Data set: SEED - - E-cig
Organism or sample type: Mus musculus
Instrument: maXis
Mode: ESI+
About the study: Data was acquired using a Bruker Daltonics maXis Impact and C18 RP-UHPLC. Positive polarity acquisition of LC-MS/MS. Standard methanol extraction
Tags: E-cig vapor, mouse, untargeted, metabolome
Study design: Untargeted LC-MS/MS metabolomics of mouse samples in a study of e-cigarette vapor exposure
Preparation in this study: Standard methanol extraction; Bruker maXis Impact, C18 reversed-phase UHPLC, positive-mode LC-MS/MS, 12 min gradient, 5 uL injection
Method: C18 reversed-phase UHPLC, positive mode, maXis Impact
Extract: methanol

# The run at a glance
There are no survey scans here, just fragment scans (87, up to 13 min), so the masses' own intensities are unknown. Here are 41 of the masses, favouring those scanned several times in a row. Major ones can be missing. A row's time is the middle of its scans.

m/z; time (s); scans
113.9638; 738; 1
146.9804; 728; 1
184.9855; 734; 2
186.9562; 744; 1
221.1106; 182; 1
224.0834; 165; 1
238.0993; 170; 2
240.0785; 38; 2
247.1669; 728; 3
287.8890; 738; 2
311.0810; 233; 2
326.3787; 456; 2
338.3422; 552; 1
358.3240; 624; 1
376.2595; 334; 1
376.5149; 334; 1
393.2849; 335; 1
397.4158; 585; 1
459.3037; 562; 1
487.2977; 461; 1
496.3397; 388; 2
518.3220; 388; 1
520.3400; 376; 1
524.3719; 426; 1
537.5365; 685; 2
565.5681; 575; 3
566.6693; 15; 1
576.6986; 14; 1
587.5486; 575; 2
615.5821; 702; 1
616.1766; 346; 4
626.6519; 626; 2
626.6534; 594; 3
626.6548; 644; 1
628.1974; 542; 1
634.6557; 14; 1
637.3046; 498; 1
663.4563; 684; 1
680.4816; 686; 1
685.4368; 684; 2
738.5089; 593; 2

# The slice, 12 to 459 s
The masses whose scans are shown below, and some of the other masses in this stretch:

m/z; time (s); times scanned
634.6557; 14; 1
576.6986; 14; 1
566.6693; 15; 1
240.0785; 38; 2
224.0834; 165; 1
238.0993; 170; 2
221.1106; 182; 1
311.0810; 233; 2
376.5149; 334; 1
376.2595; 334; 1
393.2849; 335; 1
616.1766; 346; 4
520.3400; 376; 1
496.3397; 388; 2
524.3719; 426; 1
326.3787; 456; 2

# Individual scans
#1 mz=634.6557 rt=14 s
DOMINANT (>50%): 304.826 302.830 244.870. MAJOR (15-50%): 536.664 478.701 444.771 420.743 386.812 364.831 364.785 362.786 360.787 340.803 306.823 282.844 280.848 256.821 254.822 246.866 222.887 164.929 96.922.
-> Reads as inorganic or metal-containing ion. Confidence 0.80.

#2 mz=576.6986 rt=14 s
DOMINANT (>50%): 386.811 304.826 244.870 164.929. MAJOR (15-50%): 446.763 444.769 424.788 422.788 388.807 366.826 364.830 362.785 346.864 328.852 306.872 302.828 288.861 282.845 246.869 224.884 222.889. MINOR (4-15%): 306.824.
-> Reads as inorganic or metal-containing ion. Confidence 0.80.

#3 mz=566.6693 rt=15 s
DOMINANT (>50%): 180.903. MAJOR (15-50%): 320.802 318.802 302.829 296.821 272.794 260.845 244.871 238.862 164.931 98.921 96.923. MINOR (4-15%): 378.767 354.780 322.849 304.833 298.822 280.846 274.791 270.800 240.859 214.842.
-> Reads as inorganic or metal-containing ion. Confidence 0.80.

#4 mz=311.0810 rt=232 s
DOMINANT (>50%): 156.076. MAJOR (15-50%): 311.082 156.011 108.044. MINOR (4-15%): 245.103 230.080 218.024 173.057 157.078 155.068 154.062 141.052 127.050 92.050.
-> [M+H]+ of C12H14N4O4S, probably Sulfadimethoxine, COc1cc(NS(=O)(=O)c2ccc(N)cc2)nc(OC)n1. Confidence 0.79. Class: Benzene and substituted derivatives.
Peaks:
- 92.050 C6H6N+ (piece *c1ccc(N)cc1)
- 108.044 C6H6NO+
- 127.050 C5H7N2O2+
- 154.062 C6H8N3O2+ (piece *Nc1cc(OC)nc(OC)n1)
- 156.011 C6H6NO2S+ (piece *S(=O)(=O)c1ccc(N)cc1)
- 156.076 C6H10N3O2+ (piece *Nc1cc(OC)nc(OC)n1)
- 218.024 C6H8N3O4S+ (piece *S(=O)(=O)Nc1cc(OC)nc(OC)n1)
- 245.103 C12H13N4O2+ (loss of H2O2S)
- 311.082 C12H15N4O4S+ (precursor)
Ranked candidates for C12H14N4O4S [M+H]+:
- Sulfadimethoxine, COc1cc(NS(=O)(=O)c2ccc(N)cc2)nc(OC)n1 0.79
- sulphamoprine, COc1cc(OC)nc(NS(=O)(=O)c2ccc(N)cc2)n1 0.09
- Sulfadoxine, COc1ncnc(NS(=O)(=O)c2ccc(N)cc2)c1OC 0.05
- not listed 0.07

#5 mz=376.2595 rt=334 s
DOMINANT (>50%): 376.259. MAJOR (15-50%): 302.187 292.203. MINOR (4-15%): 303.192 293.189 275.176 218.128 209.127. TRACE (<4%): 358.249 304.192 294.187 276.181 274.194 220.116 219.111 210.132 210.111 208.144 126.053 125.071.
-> [M+H]+ of C21H33N3O3, probably CC(C)(C)C(=O)Nc1cc(NC(=O)C(C)(C)C)cc(NC(=O)C(C)(C)C)c1. Confidence 0.71. Class: Benzene and substituted derivatives.
Peaks:
- 125.071 C6H9N2O+
- 208.144 C11H18N3O+
- 209.127 C11H17N2O2+
- 210.111 C11H16NO3+
- 218.128 C12H16N3O+
- 219.111 C12H15N2O2+
- 275.176 C16H23N2O2+ (piece *c1cc(NC(=O)C(C)(C)C)cc(NC(=O)C(C)(C)C)c1)
- 292.203 C16H26N3O2+ (piece *Nc1cc(NC(=O)C(C)(C)C)cc(NC(=O)C(C)(C)C)c1)
- 294.187 C20H24NO+
- 302.187 C17H24N3O2+ (loss of C4H10O)
- 358.249 C21H32N3O2+ (loss of H2O)
- 376.259 C21H34N3O3+ (precursor)
Ranked candidates for C21H33N3O3 [M+H]+:
- CC(C)(C)C(=O)Nc1cc(NC(=O)C(C)(C)C)cc(NC(=O)C(C)(C)C)c1 0.71
- not listed 0.29

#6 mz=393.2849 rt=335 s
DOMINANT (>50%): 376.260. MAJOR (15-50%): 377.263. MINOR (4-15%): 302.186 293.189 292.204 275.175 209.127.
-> Comes out with scan 5, and the two masses fit one molecule, C21H33N3O3, as [M+H]+ there and [M+NH4]+ here. [M+NH4]+ of C21H33N3O3; best candidate, uncertain: CC(C)(C)C(=O)Nc1cc(NC(=O)C(C)(C)C)cc(NC(=O)C(C)(C)C)c1. Confidence 0.67. Class: Benzene and substituted derivatives.
Peaks:
- 209.127 C11H17N2O2+
- 275.175 C16H23N2O2+
- 376.260 C21H34N3O3+ (loss of NH3)
Ranked candidates for C21H33N3O3 [M+NH4]+:
- CC(C)(C)C(=O)Nc1cc(NC(=O)C(C)(C)C)cc(NC(=O)C(C)(C)C)c1 0.67
- N-[3,5-bis(2-methylbutanoylamino)phenyl]-2-methylbutanamide, CCC(C)C(=O)Nc1cc(NC(=O)C(C)CC)cc(NC(=O)C(C)CC)c1 0.05
- not listed 0.28

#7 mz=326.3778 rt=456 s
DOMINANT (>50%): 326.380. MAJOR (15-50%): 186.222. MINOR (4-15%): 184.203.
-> Tentatively Didecyl-dimethylammonium, CCCCCCCCCC[N+](C)(C)CCCCCCCCCC or a related isomer (C22H48N, [M]+). Confidence 0.63. Class: Organonitrogen compounds. A better scan would help confirm this.
Peaks:
- 186.222 C12H28N+
- 326.380 C22H48N+ (precursor)

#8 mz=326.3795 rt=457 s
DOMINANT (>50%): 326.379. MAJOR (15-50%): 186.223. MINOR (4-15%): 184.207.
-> Tentatively Didecyl-dimethylammonium, CCCCCCCCCC[N+](C)(C)CCCCCCCCCC or a related isomer (C22H48N, [M]+). Confidence 0.63. Class: Organonitrogen compounds. A better scan would help confirm this.
Peaks:
- 184.207 C12H26N+
- 186.223 C12H28N+
- 326.379 C22H48N+ (precursor)

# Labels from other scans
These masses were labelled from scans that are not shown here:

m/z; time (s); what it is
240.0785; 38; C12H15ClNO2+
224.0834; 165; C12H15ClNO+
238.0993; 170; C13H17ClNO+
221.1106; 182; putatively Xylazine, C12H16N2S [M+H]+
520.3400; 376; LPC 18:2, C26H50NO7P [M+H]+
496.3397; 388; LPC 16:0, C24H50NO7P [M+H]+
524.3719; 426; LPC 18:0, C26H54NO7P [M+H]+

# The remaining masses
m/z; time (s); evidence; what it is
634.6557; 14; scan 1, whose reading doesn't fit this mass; unknown
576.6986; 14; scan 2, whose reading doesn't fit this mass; unknown
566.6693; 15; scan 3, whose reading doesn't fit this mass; unknown
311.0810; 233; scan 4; likely Sulfadimethoxine, C12H14N4O4S [M+H]+, often an added standard
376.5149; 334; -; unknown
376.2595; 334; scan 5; likely CC(C)(C)C(=O)Nc1cc(NC(=O)C(C)(C)C)cc(NC(=O)C(C)(C)C)c1, C21H33N3O3 [M+H]+, usually a lab contaminant
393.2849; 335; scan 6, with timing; probably [M+NH4]+ of the molecule that gives 376.2595 (C21H33N3O3), usually a lab contaminant
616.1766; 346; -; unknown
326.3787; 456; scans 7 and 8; tentatively Didecyl-dimethylammonium or an isomer, C22H48N [M]+, usually a lab contaminant

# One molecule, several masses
- At 334 s, 2 masses probably come from one molecule, likely CC(C)(C)C(=O)Nc1cc(NC(=O)C(C)(C)C)cc(NC(=O)C(C)(C)C)c1 (C21H33N3O3), usually a lab contaminant: 376.2595 [M+H]+ and 393.2849 [M+NH4]+.